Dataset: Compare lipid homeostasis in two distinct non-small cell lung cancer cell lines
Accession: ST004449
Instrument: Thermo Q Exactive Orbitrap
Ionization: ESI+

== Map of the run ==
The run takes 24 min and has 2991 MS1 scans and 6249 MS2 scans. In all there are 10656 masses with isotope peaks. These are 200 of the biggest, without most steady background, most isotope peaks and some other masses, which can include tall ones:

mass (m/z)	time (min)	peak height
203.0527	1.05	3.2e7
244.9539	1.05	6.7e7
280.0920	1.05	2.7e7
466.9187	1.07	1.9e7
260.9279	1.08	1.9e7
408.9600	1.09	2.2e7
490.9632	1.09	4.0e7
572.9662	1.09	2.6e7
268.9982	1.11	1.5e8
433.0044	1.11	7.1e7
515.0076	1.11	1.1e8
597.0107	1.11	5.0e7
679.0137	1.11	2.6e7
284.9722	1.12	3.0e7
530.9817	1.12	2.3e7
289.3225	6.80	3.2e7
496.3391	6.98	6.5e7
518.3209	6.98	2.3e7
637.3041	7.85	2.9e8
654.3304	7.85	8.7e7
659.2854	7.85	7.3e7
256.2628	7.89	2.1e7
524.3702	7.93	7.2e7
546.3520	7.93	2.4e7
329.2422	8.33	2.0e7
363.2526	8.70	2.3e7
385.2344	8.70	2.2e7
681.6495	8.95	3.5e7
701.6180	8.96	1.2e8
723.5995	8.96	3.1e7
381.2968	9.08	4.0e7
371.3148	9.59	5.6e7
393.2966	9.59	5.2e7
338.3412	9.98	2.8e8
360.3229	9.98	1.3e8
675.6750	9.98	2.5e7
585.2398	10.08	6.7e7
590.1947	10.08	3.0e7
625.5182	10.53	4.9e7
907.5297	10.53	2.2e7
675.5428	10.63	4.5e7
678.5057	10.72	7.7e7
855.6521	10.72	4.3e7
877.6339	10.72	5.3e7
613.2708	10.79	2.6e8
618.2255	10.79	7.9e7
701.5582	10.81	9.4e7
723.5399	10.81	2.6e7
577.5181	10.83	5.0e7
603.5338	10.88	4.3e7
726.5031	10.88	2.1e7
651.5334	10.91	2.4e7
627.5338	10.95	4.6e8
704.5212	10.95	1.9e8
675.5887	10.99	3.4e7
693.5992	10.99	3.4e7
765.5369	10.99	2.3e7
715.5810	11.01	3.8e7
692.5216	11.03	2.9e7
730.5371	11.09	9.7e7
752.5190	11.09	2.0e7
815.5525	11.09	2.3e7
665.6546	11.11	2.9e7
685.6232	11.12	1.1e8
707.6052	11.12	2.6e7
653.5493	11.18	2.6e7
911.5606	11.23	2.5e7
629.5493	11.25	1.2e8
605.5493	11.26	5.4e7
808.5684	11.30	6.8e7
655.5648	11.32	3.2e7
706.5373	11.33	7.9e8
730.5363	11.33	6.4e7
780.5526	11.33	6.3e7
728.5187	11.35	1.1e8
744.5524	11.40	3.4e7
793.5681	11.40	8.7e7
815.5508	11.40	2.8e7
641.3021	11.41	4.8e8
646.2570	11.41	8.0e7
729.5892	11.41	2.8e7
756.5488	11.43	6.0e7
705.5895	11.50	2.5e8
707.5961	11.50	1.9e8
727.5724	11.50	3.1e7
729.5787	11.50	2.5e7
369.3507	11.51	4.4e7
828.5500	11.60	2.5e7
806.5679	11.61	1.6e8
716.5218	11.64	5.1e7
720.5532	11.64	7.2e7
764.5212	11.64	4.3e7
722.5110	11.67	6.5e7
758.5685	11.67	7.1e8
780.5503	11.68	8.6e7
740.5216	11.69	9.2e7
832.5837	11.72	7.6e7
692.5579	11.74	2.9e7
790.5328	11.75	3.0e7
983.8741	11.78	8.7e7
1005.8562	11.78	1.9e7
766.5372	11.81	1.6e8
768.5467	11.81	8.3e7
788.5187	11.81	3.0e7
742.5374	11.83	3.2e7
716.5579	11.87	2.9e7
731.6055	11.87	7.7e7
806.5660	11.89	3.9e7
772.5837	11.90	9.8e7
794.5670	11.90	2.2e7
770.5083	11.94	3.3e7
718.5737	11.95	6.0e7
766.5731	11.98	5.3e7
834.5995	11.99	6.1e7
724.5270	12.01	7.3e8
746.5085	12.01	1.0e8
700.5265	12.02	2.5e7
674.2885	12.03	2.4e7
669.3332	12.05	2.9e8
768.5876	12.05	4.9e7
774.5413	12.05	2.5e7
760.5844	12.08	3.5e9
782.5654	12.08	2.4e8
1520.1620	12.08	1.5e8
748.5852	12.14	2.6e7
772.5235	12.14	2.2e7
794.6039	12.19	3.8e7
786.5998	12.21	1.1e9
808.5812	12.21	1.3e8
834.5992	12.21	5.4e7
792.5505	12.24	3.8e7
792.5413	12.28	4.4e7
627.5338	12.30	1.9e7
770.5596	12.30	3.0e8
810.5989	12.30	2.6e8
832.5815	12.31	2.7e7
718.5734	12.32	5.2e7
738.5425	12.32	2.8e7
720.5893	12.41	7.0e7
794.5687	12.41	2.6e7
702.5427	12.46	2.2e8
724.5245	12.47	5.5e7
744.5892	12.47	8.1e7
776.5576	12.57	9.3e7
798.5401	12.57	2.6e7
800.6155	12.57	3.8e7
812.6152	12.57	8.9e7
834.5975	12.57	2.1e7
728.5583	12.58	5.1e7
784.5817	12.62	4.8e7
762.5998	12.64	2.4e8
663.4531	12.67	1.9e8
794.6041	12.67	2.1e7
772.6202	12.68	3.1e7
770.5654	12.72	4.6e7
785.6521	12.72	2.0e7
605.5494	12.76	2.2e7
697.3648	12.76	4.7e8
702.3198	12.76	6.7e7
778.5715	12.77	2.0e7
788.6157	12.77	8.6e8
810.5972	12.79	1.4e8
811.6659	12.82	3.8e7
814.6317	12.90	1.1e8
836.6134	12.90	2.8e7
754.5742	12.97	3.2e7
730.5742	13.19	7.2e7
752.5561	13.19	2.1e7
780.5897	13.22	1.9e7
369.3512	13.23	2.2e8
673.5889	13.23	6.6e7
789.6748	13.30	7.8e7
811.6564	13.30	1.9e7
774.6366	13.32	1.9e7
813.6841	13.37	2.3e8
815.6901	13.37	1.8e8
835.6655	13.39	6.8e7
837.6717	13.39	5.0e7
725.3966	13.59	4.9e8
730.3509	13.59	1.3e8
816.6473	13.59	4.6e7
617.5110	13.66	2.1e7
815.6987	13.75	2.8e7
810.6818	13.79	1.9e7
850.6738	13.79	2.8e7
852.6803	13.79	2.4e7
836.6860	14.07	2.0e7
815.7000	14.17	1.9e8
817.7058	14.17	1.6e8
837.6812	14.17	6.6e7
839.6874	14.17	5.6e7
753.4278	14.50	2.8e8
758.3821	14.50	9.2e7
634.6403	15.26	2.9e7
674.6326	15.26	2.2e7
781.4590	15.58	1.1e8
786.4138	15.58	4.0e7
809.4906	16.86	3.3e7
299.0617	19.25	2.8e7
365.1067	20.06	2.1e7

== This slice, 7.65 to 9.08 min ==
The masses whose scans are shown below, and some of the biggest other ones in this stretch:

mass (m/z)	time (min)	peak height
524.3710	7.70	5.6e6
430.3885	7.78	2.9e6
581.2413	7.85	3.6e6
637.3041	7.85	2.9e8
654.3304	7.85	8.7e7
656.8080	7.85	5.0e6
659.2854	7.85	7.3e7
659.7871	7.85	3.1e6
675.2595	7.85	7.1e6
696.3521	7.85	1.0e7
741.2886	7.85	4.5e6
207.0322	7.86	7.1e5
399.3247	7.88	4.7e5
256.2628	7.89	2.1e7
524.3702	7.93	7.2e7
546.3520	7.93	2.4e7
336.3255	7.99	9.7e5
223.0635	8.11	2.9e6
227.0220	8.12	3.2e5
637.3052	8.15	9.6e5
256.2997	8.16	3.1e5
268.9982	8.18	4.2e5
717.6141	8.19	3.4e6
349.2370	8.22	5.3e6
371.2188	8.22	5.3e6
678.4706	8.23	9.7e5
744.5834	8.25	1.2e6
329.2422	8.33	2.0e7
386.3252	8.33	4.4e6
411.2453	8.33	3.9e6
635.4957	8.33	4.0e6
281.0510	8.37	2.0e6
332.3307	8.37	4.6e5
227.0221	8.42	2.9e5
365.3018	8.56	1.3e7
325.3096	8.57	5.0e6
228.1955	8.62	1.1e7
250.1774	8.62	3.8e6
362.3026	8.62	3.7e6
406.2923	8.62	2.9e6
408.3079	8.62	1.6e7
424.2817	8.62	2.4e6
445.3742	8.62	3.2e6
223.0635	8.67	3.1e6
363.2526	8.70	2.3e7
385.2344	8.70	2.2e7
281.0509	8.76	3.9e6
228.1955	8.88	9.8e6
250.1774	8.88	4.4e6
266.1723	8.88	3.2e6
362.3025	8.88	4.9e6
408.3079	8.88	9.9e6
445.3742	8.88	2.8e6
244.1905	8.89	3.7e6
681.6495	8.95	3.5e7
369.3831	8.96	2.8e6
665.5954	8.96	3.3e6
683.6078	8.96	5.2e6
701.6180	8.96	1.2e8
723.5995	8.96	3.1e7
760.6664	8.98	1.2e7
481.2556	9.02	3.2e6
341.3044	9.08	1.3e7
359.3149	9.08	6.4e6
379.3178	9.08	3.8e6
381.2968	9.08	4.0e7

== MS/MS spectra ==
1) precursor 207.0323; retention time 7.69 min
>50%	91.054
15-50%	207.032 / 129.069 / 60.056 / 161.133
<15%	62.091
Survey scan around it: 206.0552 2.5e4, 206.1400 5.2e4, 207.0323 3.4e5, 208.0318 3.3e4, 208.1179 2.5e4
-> Small ions: 129.069 C10H9+, 91.054 C7H7+.

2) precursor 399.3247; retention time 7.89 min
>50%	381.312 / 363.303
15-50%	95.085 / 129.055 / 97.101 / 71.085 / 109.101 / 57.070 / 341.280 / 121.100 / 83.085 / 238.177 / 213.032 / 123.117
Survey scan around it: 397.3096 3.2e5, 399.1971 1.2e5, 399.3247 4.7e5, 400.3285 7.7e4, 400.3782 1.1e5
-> Tentative composition C27H43O2+. (p = 0.55).
Peaks:
m/z 57.070 C4H9+
m/z 71.085 C5H11+
m/z 83.085 C6H11+
m/z 95.085 C7H11+
m/z 97.101 C7H13+
m/z 109.101 C8H13+
m/z 121.100 C9H13+
m/z 123.117 C9H15+
m/z 363.303 C27H39+ (loss of 2 H2O)
Ranked candidates for C27H44O3 [M+H-H2O]+:
0.32 Calcitriol, C=C1C(=CC=C2CCCC3(C)C2CCC3C(C)CCCC(C)(C)O)CC(O)CC1O
0.11 epoxy-7alpha-hydroxycholesterol, CC(CCC1OC1(C)C)C1CCC2C3C(O)C=C4CC(O)CCC4(C)C3CCC12C
0.57 something else

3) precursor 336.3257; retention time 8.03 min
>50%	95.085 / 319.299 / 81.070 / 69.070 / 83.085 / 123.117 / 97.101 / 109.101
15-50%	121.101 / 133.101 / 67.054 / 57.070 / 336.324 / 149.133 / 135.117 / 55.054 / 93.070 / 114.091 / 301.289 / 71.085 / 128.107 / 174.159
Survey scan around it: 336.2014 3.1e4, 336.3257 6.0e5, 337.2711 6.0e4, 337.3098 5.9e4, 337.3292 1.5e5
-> A weak lead: FA 22:2 amide, C22H41NO, [M+H]+. (p = 0.60).
Peaks:
m/z 55.054 C4H7+
m/z 57.070 C4H9+
m/z 67.054 C5H7+
m/z 69.070 C5H9+
m/z 71.085 C5H11+
m/z 81.070 C6H9+
m/z 83.085 C6H11+
m/z 93.070 C7H9+
m/z 95.085 C7H11+
m/z 97.101 C7H13+
m/z 109.101 C8H13+
m/z 114.091 C6H12NO+
m/z 121.101 C9H13+
m/z 123.117 C9H15+
m/z 128.107 C7H14NO+
m/z 133.101 C10H13+
m/z 135.117 C10H15+
m/z 149.133 C11H17+
m/z 301.289 C22H37+ (loss of H2O + NH3)
m/z 319.299 C22H39O+ (loss of NH3)
m/z 336.324 C22H42NO+ (precursor)

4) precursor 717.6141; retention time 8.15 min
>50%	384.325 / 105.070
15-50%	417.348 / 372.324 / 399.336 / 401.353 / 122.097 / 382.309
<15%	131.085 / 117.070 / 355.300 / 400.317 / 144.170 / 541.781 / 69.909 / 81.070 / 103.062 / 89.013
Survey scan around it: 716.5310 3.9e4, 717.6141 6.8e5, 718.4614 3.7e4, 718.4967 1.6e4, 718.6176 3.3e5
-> Small ions: 131.085 C10H11+, 122.097 C8H12N+, 117.070 C9H9+, 105.070 C8H9+, 81.070 C6H9+. Ranked ion formulas (unconfirmed): C44H81N2O5+ 0.38.

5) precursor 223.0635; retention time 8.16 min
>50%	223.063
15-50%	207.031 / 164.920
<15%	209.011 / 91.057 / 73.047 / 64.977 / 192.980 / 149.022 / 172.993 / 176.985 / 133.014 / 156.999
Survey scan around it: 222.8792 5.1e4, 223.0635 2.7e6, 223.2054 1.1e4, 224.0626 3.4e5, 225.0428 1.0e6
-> Reads as siloxane background ion. (p = 0.95)

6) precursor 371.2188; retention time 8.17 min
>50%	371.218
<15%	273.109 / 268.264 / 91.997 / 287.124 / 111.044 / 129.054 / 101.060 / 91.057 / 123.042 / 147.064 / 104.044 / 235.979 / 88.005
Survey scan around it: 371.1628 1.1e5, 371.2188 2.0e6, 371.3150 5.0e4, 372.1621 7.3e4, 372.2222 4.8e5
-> Tentative composition C21H32NaO4+. (p = 0.63).
Peaks:
m/z 101.060 C5H9O2+
m/z 111.044 C6H7O2+
m/z 123.042 C5H8NaO2+
m/z 129.054 C6H9O3+
m/z 147.064 C6H11O4+
m/z 273.109 C14H18NaO4+ (loss of C7H14)
m/z 287.124 C15H20NaO4+ (loss of C6H12)
m/z 371.218 C21H32NaO4+ (precursor)

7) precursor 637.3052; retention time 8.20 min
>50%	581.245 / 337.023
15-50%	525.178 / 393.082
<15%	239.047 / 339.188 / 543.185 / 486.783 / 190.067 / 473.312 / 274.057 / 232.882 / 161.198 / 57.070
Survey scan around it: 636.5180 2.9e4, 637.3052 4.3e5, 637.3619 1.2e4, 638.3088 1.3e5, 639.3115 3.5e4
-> Tentative composition C33H51O8P2+. This scan alone may not settle the call.

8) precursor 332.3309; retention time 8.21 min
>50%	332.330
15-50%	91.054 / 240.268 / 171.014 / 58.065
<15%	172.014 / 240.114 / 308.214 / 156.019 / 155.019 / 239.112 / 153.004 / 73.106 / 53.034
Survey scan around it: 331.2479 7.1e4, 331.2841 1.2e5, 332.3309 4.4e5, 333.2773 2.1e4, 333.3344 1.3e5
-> Tentatively Benzyl-dimethyl-tetradecylammonium, CCCCCCCCCCCCCC[N+](C)(C)Cc1ccccc1 or a related isomer (C23H42N, [M]+). (p = 0.62).
Peaks:
m/z 58.065 C3H8N+
m/z 91.054 C7H7+
m/z 240.268 C16H34N+ (loss of C7H8)
m/z 332.330 C23H42N+ (precursor)

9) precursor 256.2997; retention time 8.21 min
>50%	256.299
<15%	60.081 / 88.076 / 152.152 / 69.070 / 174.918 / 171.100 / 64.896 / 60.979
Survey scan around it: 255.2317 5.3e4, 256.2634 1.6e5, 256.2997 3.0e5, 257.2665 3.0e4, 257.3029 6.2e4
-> Ion formula C17H38N+; adduct and structure open.

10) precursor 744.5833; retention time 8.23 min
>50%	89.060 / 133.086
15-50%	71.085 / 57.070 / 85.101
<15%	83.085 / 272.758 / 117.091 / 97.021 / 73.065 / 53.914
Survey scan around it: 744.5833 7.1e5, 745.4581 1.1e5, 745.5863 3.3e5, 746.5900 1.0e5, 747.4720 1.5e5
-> Tentatively CCCCCCCCCCCCCCCCOCCOCCOCCOCCOCCOCCOCCOCCOCCOCCOCCO or a related isomer (C38H78O12, [M+NH4]+). (p = 0.62). Class: Organooxygen compounds.
Peaks:
m/z 57.070 C4H9+
m/z 71.085 C5H11+
m/z 73.065 C4H9O+
m/z 83.085 C6H11+
m/z 85.101 C6H13+
m/z 89.060 C4H9O2+
m/z 117.091 C6H13O2+
m/z 133.086 C6H13O3+

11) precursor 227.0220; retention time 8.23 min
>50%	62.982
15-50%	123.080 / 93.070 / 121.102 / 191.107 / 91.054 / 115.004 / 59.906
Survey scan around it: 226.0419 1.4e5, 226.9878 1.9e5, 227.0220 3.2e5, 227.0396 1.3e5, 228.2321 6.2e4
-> Small ions: 91.054 C7H7+. The spectrum may be mixed.

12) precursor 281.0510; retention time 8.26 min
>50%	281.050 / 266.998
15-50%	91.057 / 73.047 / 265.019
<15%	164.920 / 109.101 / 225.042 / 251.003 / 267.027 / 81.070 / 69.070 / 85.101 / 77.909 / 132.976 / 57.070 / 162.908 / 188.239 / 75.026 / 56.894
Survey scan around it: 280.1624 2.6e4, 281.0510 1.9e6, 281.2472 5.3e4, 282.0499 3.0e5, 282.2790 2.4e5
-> Reads as siloxane background ion. (p = 0.95)

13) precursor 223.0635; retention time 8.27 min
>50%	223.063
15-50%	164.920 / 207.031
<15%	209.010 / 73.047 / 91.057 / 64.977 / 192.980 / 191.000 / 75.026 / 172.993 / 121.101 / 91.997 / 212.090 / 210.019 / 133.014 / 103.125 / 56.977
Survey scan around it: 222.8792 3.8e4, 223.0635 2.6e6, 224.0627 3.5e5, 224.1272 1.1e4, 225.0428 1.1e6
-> Reads as siloxane background ion. (p = 0.95)

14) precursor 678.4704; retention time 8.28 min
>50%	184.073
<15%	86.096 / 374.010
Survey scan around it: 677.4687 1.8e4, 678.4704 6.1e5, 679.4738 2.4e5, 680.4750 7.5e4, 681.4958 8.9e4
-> Tentative composition C35H69NO9P+. (p = 0.62).
Peaks:
m/z 86.096 C5H12N+
m/z 184.073 C5H15NO4P+

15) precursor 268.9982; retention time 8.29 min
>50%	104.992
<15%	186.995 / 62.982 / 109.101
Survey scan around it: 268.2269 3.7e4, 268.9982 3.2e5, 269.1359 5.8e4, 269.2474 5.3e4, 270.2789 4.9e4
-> Probably not a sample metabolite as such: salt cluster ion, C6H9O6Na4+. (p = 0.97)

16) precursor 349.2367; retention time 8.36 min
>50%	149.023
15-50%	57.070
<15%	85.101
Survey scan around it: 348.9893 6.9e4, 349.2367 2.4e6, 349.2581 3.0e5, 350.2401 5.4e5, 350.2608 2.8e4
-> Tentatively 2-O-(8-methylnonyl) 1-O-propyl benzene-1,2-dicarboxylate, CCCOC(=O)c1ccccc1C(=O)OCCCCCCCC(C)C or a related isomer (C21H32O4, [M+H]+). (p = 0.52).
Peaks:
m/z 57.070 C4H9+
m/z 85.101 C6H13+
m/z 149.023 C8H5O3+

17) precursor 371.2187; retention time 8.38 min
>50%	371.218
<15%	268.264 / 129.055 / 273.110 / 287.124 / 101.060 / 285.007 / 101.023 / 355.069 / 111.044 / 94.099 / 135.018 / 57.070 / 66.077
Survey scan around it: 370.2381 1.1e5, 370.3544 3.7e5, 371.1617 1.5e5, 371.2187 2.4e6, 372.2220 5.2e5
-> Comes out with scan 16, and the two masses fit one molecule, C21H32O4, as [M+H]+ there and [M+Na]+ here. So this ion is probably C21H32NaO4+.

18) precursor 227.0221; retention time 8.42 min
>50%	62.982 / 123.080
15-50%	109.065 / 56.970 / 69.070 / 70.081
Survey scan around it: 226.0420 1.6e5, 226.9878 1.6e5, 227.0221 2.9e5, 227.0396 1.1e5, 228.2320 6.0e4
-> Small ions: 69.070 C5H9+. The spectrum may be mixed.

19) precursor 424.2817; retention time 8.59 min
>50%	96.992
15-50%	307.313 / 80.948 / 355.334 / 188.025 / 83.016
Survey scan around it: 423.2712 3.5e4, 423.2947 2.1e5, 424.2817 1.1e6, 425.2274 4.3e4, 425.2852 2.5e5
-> Ranked ion formulas (unconfirmed): C20H43NO6P+ 0.26.

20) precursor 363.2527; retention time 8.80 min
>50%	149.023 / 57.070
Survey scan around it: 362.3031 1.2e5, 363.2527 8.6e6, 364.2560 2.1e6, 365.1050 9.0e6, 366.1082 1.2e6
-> Tentatively Diheptyl phthalate, CCCCCCCOC(=O)c1ccccc1C(=O)OCCCCCCC or a related isomer (C22H34O4, [M+H]+). (p = 0.65).
Peaks:
m/z 57.070 C4H9+
m/z 149.023 C8H5O3+

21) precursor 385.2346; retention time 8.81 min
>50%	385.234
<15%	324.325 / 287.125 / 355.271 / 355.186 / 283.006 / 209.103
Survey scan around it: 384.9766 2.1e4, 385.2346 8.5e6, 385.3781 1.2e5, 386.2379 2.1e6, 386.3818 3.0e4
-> Elutes with scan 20, and together they fit one molecule, C22H34O4, as [M+H]+ there and [M+Na]+ here. That would make the ion C22H34NaO4+.

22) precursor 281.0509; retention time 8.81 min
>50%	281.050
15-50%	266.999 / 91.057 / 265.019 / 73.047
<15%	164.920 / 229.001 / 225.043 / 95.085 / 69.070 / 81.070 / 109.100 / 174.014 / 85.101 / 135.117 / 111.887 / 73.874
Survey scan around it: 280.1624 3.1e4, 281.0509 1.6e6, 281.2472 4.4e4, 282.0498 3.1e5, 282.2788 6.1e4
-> Reads as siloxane background ion. (p = 0.95)

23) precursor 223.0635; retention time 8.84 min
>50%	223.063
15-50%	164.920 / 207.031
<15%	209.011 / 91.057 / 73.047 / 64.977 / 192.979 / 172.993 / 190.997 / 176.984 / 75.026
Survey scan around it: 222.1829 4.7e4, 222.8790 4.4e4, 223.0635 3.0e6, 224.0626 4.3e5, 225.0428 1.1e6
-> Reads as siloxane background ion. (p = 0.95)

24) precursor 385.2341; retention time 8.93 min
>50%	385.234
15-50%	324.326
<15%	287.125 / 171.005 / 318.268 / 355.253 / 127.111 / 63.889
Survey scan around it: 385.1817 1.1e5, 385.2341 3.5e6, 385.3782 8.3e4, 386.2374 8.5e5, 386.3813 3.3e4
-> Comes out with scan 20, and together they fit one molecule, C22H34O4, as [M+H]+ there and [M+Na]+ here. So this ion is probably C22H34NaO4+.

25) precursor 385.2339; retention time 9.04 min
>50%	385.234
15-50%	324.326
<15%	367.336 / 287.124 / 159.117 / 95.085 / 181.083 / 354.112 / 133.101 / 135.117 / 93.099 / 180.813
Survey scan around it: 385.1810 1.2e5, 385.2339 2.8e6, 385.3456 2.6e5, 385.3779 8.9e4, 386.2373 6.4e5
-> This mass peaks at the same time as that of scan 20, and together they fit one molecule, C22H34O4, as [M+H]+ there and [M+Na]+ here. The ion is then C22H34NaO4+.

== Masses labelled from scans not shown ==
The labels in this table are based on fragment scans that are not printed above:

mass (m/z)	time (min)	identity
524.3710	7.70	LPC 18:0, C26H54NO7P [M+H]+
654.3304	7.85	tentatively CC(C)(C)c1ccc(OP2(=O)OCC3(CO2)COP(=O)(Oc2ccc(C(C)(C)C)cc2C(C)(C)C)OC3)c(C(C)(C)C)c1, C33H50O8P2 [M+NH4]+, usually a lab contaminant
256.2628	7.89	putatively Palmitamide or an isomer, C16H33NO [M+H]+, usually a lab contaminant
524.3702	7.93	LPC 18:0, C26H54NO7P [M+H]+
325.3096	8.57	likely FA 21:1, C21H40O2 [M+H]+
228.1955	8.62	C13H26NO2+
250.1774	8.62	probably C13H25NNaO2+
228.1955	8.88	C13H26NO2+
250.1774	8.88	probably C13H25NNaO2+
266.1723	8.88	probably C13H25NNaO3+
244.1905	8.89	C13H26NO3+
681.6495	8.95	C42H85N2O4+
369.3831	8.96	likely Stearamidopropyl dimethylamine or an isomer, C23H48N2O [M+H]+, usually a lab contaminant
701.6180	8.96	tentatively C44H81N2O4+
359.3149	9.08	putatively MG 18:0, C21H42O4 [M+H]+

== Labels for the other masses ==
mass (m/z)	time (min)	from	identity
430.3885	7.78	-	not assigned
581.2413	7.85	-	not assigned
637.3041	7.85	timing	probably [M+H]+ of the molecule that gives 654.3304 (C33H50O8P2), usually a lab contaminant
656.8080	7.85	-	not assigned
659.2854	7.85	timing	probably [M+Na]+ of the molecule that gives 654.3304 (C33H50O8P2), usually a lab contaminant
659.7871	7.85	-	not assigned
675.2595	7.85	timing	probably [M+K]+ of the molecule that gives 654.3304 (C33H50O8P2), usually a lab contaminant
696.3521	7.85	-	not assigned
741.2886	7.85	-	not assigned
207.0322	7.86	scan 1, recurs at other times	not assigned (perhaps background, or a peak's tail)
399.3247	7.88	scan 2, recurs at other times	tentatively C27H43O2+ (perhaps background, or a peak's tail)
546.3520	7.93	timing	probably [M+Na]+ of the molecule that gives 524.3702 (LPC 18:0)
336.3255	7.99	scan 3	tentatively FA 22:2 amide, C22H41NO [M+H]+, usually a lab contaminant
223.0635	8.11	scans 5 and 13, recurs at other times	probably a siloxane background ion (perhaps background, or a peak's tail)
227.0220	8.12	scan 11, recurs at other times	not assigned (perhaps background, or a peak's tail)
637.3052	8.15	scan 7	tentatively C33H51O8P2+
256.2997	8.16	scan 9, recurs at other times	probably C17H38N+ (perhaps background, or a peak's tail)
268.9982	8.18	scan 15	probably a salt cluster ion
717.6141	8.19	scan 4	not assigned
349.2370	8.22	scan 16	tentatively 2-O-(8-methylnonyl) 1-O-propyl benzene-1,2-dicarboxylate or an isomer, C21H32O4 [M+H]+, usually a lab contaminant
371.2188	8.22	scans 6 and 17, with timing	probably [M+Na]+ of the molecule that gives 349.2370 (C21H32O4), usually a lab contaminant
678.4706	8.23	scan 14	tentatively C35H69NO9P+
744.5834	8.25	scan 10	tentatively CCCCCCCCCCCCCCCCOCCOCCOCCOCCOCCOCCOCCOCCOCCOCCOCCO or an isomer, C38H78O12 [M+NH4]+, usually a lab contaminant
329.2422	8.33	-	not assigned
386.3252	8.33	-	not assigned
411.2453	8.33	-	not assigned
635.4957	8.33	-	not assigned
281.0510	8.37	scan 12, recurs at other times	probably a siloxane background ion (perhaps background, or a peak's tail)
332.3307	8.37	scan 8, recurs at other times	tentatively Benzyl-dimethyl-tetradecylammonium or an isomer, C23H42N [M]+, usually a lab contaminant (perhaps background, or a peak's tail)
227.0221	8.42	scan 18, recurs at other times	not assigned (perhaps background, or a peak's tail)
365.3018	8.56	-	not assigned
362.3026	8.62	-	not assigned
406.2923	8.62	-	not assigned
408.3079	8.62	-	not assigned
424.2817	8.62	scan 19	not assigned
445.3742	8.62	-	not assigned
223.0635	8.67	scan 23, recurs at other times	probably a siloxane background ion (perhaps background, or a peak's tail)
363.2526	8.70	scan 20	tentatively Diheptyl phthalate or an isomer, C22H34O4 [M+H]+, usually a lab contaminant
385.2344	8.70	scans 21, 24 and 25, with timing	probably [M+Na]+ of the molecule that gives 363.2526 (tentatively Diheptyl phthalate or an isomer), usually a lab contaminant
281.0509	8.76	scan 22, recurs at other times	probably a siloxane background ion (perhaps background, or a peak's tail)
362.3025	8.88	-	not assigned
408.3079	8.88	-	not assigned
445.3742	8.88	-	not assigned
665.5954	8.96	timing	probably [M+H-2H2O]+ of the molecule that gives 701.6180 (tentatively C44H80N2O4)
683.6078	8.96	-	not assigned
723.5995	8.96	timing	probably [M+Na]+ of the molecule that gives 701.6180 (tentatively C44H80N2O4)
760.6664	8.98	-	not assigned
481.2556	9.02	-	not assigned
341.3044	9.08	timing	probably [M+H-H2O]+ of the molecule that gives 359.3149 (putatively MG 18:0)
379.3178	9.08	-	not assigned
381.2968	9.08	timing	probably [M+Na]+ of the molecule that gives 359.3149 (putatively MG 18:0)

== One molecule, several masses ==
- At 7.85 min, 4 masses probably come from one molecule, tentatively CC(C)(C)c1ccc(OP2(=O)OCC3(CO2)COP(=O)(Oc2ccc(C(C)(C)C)cc2C(C)(C)C)OC3)c(C(C)(C)C)c1 (C33H50O8P2), usually a lab contaminant: 654.3304 [M+NH4]+, 637.3041 [M+H]+, 659.2854 [M+Na]+ and 675.2595 [M+K]+.
- At 7.93 min, 2 masses probably come from one molecule, LPC 18:0 (C26H54NO7P): 524.3702 [M+H]+ and 546.3520 [M+Na]+.
- At 8.22 min, 2 masses probably come from one molecule, tentatively 2-O-(8-methylnonyl) 1-O-propyl benzene-1,2-dicarboxylate or an isomer (C21H32O4), usually a lab contaminant: 349.2370 [M+H]+ and 371.2188 [M+Na]+.
- At 8.70 min, 2 masses probably come from one molecule, tentatively Diheptyl phthalate or an isomer (C22H34O4), usually a lab contaminant: 363.2526 [M+H]+ and 385.2344 [M+Na]+.
- At 8.96 min, 3 masses probably come from one molecule, C44H80N2O4: 701.6180 [M+H]+, 723.5995 [M+Na]+ and 665.5954 [M+H-2H2O]+.
- At 9.08 min, 3 masses probably come from one molecule, putatively MG 18:0 (C21H42O4): 359.3149 [M+H]+, 381.2968 [M+Na]+ and 341.3044 [M+H-H2O]+.